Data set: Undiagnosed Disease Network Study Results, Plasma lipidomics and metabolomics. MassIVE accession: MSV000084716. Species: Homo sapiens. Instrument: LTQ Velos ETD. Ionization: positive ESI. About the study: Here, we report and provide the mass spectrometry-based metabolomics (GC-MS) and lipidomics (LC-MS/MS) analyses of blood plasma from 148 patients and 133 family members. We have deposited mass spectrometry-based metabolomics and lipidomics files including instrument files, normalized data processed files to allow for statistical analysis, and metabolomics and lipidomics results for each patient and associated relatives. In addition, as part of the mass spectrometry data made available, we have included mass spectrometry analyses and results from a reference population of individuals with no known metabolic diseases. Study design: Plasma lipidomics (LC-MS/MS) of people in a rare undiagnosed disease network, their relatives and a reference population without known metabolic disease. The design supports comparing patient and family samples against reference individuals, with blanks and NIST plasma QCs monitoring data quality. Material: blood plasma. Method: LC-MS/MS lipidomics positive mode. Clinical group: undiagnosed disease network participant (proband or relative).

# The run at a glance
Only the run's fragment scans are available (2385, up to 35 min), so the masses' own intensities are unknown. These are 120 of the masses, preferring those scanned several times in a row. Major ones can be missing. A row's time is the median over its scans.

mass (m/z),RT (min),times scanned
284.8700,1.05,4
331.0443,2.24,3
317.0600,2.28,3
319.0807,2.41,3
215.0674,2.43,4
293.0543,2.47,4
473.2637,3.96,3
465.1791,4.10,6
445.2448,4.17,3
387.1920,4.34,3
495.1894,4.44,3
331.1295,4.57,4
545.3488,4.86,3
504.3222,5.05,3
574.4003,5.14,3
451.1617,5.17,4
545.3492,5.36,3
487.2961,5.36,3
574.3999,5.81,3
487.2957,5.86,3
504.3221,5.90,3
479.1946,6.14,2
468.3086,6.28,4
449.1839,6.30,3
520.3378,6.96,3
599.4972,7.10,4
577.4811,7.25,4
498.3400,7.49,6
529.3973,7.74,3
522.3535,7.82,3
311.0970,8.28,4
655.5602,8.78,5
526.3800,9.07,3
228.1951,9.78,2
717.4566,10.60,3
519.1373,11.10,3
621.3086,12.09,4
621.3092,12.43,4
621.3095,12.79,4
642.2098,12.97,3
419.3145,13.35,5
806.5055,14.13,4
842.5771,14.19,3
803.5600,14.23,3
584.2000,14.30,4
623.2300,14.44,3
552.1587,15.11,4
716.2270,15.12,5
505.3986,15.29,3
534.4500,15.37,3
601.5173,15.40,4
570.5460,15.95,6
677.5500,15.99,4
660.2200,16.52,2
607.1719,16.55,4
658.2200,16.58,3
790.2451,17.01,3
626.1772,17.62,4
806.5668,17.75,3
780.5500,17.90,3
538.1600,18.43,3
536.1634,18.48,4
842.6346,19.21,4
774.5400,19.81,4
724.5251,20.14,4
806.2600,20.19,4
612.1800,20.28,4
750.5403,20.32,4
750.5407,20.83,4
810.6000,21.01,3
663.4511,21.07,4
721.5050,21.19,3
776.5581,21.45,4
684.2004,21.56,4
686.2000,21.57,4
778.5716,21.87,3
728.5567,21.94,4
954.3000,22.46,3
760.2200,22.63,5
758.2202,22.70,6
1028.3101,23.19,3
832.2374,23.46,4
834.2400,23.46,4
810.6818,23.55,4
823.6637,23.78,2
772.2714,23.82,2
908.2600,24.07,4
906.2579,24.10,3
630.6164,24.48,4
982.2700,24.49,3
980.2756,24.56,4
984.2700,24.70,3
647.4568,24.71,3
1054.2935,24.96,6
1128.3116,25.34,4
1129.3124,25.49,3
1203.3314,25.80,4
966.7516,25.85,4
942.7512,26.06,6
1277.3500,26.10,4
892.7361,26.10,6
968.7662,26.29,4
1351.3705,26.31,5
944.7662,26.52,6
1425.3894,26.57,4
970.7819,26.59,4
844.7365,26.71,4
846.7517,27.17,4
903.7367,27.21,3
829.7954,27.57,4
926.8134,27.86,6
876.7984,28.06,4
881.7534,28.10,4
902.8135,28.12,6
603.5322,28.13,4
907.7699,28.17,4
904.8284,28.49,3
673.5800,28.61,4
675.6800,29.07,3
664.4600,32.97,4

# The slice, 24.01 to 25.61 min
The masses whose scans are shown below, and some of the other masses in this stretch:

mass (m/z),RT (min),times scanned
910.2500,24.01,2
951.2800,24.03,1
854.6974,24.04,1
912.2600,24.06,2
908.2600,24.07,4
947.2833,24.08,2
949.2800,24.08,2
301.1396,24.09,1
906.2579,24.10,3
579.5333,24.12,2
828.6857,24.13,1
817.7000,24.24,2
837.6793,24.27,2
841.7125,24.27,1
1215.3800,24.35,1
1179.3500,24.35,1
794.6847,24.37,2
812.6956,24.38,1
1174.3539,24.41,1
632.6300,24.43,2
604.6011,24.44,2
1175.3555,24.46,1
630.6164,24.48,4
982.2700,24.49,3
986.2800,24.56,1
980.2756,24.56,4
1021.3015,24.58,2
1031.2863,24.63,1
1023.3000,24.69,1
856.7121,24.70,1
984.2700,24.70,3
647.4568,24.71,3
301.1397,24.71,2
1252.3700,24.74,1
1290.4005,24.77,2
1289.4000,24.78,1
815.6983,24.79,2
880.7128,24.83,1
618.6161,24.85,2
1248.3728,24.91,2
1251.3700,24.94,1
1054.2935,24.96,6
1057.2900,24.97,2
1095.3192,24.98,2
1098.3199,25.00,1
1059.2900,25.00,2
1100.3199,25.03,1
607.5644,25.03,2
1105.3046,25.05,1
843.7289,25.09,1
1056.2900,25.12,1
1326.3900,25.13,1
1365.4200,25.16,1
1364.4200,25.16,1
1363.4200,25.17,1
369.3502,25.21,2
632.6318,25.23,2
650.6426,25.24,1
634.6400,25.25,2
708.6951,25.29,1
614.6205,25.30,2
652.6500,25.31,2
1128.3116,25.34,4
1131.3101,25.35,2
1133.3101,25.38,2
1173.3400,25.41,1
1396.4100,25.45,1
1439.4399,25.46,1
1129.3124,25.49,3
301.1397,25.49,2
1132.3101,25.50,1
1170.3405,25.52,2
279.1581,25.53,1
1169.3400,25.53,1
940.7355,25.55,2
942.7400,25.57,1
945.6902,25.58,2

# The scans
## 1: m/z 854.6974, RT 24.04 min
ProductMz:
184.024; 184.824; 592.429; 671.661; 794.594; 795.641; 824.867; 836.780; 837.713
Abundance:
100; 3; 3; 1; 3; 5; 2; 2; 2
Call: Ion formula probably C50H97NO7P+. This scan alone may not settle the call.

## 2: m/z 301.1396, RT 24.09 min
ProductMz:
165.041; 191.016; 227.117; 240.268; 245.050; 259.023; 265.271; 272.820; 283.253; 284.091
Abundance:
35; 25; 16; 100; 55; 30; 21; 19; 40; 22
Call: Composition C16H22NaO4+; not identified further. This ion alone may not settle the call.

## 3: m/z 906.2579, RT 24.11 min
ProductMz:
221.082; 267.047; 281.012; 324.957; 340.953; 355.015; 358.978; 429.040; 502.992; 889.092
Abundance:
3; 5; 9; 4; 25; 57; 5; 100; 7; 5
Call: Reads as siloxane background ion. This scan alone may not settle the call.

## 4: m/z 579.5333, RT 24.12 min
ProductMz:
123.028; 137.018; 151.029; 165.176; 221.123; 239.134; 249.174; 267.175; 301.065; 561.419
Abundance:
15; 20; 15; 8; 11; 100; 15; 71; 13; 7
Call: Composition C37H71O4+; not identified further. This scan alone may not settle the call.

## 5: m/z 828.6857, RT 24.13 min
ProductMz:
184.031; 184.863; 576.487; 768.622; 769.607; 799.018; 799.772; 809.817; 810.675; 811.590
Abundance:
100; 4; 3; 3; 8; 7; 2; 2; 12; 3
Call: Likely formula C48H94NO7P ([M+H]+, ion C48H95NO7P+). This scan alone may not settle the call.
Assigned peaks:
810.675: C48H93NO6P+ loss of H2O
769.607: C45H86O7P+ loss of C3H9N

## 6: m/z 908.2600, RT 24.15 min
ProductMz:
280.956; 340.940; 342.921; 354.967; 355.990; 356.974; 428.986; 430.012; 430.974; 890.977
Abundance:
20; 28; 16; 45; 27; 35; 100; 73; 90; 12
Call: Reads as siloxane background ion. This scan alone may not settle the call.

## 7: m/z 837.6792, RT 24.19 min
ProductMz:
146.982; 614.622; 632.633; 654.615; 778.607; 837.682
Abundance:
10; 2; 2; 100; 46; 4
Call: Likely the lipid SM 42:1;O2 (C47H95N2O6P, [M+Na]+).
Assigned peaks:
837.682: C47H95N2NaO6P+ (precursor)
778.607: C44H86NNaO6P+ loss of C3H9N
146.982: C2H5NaO4P+

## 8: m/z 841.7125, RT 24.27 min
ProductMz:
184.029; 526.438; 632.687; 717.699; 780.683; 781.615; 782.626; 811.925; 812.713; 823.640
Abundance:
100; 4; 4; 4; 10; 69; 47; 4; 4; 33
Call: Ion formula probably C49H98N2O6P+. This scan alone may not settle the call.

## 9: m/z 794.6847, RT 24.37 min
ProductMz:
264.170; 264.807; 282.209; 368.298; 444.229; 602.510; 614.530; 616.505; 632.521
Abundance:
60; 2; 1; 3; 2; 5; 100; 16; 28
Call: Composition C48H92NO7+; not identified further. This scan alone may not settle the call.

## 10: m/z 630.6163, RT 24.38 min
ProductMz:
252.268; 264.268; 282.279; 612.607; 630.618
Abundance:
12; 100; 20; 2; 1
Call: A weak lead: Cer 42:2;O2, C42H81NO3, [M+H-H2O]+.
Assigned peaks:
630.618: C42H80NO2+ (precursor)
282.279: C18H36NO+
264.268: C18H34N+
252.268: C17H34N+

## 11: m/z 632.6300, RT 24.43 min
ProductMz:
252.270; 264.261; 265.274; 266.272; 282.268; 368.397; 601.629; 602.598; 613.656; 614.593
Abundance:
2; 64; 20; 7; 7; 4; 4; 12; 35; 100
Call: Reads as inorganic or metal-containing ion. This scan alone may not settle the call.

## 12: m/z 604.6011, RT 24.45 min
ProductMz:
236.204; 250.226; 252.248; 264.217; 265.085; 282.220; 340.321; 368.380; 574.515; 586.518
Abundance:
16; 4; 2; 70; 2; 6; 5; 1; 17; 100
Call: Ion formula probably C40H78NO2+. This scan alone may not settle the call. Some main peaks are unassigned, so the spectrum may be mixed.

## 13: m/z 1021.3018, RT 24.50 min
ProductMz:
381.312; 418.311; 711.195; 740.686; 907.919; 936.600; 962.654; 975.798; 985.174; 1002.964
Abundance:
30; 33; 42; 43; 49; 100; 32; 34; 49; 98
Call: Ion formula probably C47H54N2NaO22+. This ion alone may not settle the call.

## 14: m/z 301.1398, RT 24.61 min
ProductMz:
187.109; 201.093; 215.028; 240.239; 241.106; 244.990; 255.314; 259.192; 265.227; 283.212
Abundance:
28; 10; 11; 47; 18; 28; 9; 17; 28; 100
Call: Ion formula probably C16H22NaO4+. This scan alone may not settle the call.

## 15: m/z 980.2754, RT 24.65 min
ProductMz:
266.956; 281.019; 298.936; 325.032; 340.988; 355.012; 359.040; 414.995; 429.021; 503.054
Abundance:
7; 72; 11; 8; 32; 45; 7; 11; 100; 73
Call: Likely formula C45H51NO22 ([M+Na]+, ion C45H51NNaO22+). This scan alone may not settle the call.
Assigned peaks:
359.040: C17H11O9+
355.012: C8H12NaO14+
325.032: C15H10NaO7+

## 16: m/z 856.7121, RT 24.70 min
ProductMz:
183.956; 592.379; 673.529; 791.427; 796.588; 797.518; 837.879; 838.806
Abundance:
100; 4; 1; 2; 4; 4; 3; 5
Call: Ion formula probably C50H99NO7P+. This scan alone may not settle the call.

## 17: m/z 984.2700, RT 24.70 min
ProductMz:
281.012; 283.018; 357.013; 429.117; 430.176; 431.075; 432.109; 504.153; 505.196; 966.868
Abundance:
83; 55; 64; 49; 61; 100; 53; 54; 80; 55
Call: Reads as siloxane background ion. This scan alone may not settle the call.

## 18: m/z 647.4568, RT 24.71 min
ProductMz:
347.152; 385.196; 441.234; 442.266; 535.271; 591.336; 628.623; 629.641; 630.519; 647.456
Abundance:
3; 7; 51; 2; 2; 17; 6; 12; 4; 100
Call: Composition C42H64O3P+; not identified further. This scan alone may not settle the call.

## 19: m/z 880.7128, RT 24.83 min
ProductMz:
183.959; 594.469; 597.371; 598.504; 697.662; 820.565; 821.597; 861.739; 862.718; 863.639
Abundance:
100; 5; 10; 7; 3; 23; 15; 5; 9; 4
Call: Ion formula probably C52H99NO7P+. This scan alone may not settle the call. Some main peaks are unassigned, so the spectrum may be mixed.

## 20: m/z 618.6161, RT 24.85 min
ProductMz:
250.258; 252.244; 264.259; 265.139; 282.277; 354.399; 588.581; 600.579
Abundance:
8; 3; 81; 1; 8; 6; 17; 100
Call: Composition C41H80NO2+; not identified further. This scan alone may not settle the call.

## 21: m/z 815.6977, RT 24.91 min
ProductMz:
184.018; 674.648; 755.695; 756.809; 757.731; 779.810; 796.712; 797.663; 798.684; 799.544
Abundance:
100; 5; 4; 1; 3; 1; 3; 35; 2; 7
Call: Composition C47H96N2O6P+; not identified further. This scan alone may not settle the call.

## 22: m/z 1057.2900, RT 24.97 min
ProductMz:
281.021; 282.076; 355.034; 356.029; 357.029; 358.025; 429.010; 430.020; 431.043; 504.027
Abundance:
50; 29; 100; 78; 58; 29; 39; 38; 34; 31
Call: Reads as siloxane background ion. This scan alone may not settle the call.

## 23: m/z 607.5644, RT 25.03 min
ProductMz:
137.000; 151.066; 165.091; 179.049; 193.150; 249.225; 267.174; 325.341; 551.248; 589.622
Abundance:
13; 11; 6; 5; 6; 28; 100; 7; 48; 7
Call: Ion formula probably C39H75O4+. This scan alone may not settle the call.

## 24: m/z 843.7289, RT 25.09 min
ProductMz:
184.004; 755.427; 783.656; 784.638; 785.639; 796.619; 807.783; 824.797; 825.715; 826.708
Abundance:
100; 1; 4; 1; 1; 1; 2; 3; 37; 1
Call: Ion formula probably C49H100N2O6P+. This scan alone may not settle the call.

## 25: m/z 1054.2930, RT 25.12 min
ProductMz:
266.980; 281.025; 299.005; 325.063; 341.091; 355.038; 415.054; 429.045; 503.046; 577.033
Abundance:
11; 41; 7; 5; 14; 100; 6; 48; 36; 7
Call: Reads as siloxane background ion. This scan alone may not settle the call.

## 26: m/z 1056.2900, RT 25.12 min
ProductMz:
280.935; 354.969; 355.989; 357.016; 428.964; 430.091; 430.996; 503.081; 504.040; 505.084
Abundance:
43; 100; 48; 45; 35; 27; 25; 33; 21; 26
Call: Reads as siloxane background ion. This scan alone may not settle the call.

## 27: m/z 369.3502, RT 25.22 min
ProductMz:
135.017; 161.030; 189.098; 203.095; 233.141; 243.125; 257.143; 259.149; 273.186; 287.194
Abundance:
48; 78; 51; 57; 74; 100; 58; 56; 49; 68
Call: Composition C27H45+; not identified further. This scan alone may not settle the call. Some main peaks are unassigned, so the spectrum may be mixed.

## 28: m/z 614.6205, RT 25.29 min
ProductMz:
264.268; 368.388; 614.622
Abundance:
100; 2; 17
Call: Likely the lipid Cer 42:1;O2 (C42H83NO3, [M+H-2H2O]+).
Assigned peaks:
614.622: C42H80NO+ (precursor)
264.268: C18H34N+

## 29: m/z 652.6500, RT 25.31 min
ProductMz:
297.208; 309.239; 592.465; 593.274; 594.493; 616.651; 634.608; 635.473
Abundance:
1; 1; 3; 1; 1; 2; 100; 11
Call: Reads as inorganic or metal-containing ion. This scan alone may not settle the call.

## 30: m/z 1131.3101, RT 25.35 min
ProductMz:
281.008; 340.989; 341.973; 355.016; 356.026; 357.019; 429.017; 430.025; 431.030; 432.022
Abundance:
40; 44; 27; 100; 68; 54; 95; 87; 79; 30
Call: Reads as siloxane background ion. This scan alone may not settle the call.

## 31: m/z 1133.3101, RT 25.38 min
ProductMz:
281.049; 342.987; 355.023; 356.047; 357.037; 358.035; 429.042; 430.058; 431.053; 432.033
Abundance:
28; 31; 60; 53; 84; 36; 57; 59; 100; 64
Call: Reads as siloxane background ion. This scan alone may not settle the call.

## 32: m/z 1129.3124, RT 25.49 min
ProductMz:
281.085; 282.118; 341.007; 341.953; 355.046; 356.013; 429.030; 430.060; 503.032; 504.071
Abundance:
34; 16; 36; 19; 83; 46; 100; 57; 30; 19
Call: Reads as siloxane background ion. This scan alone may not settle the call.

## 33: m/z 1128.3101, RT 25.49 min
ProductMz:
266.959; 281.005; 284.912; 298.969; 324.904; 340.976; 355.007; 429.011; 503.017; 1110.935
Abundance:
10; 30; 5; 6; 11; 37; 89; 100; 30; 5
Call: Reads as siloxane background ion. This scan alone may not settle the call.

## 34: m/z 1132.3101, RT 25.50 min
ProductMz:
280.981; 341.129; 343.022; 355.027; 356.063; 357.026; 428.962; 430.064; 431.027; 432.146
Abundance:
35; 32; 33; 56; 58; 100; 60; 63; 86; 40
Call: Reads as siloxane background ion. This scan alone may not settle the call.

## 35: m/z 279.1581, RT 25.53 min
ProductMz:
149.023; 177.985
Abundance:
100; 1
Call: Likely formula C16H22O4 ([M+H]+, ion C16H23O4+). Likely class: Benzene and substituted derivatives. This scan alone may not settle the call.
Assigned peaks:
149.023: C8H5O3+
Possible structures for C16H22O4 [M+H]+ (probability):
Dibutyl phthalate, CCCCOC(=O)c1ccccc1C(=O)OCCCC (0.29)
Octyl hydrogen phthalate, CCCCCCCCOC(=O)c1ccccc1C(=O)O (0.06)
Diisobutyl phthalate, CC(C)COC(=O)c1ccccc1C(=O)OCC(C)C (0.04)
not listed (0.61)

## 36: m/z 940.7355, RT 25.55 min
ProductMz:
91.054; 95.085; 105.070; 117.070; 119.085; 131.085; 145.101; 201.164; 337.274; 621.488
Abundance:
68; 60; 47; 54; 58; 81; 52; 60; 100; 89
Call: triacylglycerol; TG 58:12; C61H94O6; [M+NH4]+.
Assigned peaks:
621.488: C41H65O4+
337.274: C21H37O3+
201.164: C15H21+
145.101: C11H13+
131.085: C10H11+
119.085: C9H11+
117.070: C9H9+
105.070: C8H9+
95.085: C7H11+
91.054: C7H7+

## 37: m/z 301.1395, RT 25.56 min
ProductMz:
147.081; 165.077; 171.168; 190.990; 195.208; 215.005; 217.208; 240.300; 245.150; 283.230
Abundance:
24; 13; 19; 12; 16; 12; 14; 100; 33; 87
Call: Ion formula probably C16H22NaO4+. This scan alone may not settle the call.

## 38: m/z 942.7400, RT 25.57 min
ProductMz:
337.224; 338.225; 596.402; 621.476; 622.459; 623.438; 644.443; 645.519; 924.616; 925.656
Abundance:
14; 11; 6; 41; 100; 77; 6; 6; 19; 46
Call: Ion formula probably C61H98NO6+. What was isolated is the M+2 isotope of that ion.

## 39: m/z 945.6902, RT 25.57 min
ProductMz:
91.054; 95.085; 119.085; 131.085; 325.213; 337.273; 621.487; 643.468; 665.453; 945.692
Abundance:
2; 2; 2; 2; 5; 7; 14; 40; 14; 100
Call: Appears at about the same time as scan 36, and the two masses fit one molecule, C61H94O6, as [M+NH4]+ there and [M+Na]+ here. So this ion is probably C61H94NaO6+.
Assigned peaks:
945.692: C61H94NaO6+ (precursor)
621.487: C41H65O4+
337.273: C21H37O3+
325.213: C20H30NaO2+
131.085: C10H11+
119.085: C9H11+
95.085: C7H11+
91.054: C7H7+

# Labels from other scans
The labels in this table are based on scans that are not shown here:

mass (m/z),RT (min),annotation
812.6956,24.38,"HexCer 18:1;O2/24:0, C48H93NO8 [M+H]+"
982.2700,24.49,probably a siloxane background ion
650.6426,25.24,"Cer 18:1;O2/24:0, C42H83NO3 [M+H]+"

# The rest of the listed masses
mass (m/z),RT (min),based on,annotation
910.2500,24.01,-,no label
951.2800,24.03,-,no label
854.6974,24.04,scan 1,tentatively C50H97NO7P+
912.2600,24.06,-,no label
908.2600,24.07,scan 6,probably a siloxane background ion
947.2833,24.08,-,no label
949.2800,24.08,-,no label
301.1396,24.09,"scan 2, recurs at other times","probably C16H22NaO4+ (perhaps background, or a peak's tail)"
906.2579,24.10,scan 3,probably a siloxane background ion
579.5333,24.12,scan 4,probably C37H71O4+
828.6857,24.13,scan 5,probably C48H94NO7P [M+H]+
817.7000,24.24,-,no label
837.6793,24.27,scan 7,"likely SM 42:1;O2, C47H95N2O6P [M+Na]+"
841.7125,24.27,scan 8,tentatively C49H98N2O6P+
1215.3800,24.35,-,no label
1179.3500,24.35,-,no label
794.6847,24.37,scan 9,probably C48H92NO7+
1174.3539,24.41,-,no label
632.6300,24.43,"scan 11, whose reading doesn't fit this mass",no label
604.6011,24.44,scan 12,tentatively C40H78NO2+ (the spectrum may be mixed)
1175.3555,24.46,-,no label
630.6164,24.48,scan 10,"tentatively Cer 42:2;O2, C42H81NO3 [M+H-H2O]+"
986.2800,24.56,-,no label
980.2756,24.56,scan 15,probably C45H51NO22 [M+Na]+
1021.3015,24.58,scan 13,tentatively C47H54N2NaO22+
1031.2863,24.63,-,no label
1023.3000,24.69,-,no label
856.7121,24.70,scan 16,tentatively C50H99NO7P+
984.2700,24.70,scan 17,probably a siloxane background ion
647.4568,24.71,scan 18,probably C42H64O3P+
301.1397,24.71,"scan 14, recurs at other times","tentatively C16H22NaO4+ (perhaps background, or a peak's tail)"
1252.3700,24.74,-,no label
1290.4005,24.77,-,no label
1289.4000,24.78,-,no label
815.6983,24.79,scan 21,probably C47H96N2O6P+
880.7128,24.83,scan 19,tentatively C52H99NO7P+ (the spectrum may be mixed)
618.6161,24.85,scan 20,probably C41H80NO2+
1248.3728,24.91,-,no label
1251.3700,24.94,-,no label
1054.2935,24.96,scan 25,probably a siloxane background ion
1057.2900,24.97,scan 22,probably a siloxane background ion
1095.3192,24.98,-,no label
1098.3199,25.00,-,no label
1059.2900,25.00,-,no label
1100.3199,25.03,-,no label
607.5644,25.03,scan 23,tentatively C39H75O4+
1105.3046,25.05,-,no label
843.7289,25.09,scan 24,tentatively C49H100N2O6P+
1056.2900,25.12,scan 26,probably a siloxane background ion
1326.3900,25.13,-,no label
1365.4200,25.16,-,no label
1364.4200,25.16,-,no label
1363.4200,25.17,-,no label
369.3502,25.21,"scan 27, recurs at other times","probably C27H45+ (the spectrum may be mixed) (perhaps background, or a peak's tail)"
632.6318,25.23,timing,probably [M+H-H2O]+ of the molecule that gives 650.6426 (Cer 18:1;O2/24:0)
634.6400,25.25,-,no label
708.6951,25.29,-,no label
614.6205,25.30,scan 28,"likely Cer 42:1;O2, C42H83NO3 [M+H-2H2O]+"
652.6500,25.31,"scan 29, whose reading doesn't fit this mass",no label
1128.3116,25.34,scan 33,probably a siloxane background ion
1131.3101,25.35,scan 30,probably a siloxane background ion
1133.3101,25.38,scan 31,probably a siloxane background ion
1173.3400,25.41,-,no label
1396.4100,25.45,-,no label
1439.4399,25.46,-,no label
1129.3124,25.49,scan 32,probably a siloxane background ion
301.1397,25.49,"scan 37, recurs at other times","tentatively C16H22NaO4+ (perhaps background, or a peak's tail)"
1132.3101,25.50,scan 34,probably a siloxane background ion
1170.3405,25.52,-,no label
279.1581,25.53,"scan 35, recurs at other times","probably C16H22O4 [M+H]+ (perhaps background, or a peak's tail)"
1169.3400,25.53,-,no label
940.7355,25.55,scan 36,"TG 58:12, C61H94O6 [M+NH4]+"
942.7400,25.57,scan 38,perhaps an isotope peak of C61H98NO6+
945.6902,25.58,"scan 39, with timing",probably [M+Na]+ of the molecule that gives 940.7355 (TG 58:12)

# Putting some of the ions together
- At 25.24 min, 2 masses probably come from one molecule, Cer 18:1;O2/24:0 (C42H83NO3): 650.6426 [M+H]+ and 632.6318 [M+H-H2O]+.
- At 25.55 min, 2 masses probably come from one molecule, TG 58:12 (C61H94O6): 940.7355 [M+NH4]+ and 945.6902 [M+Na]+.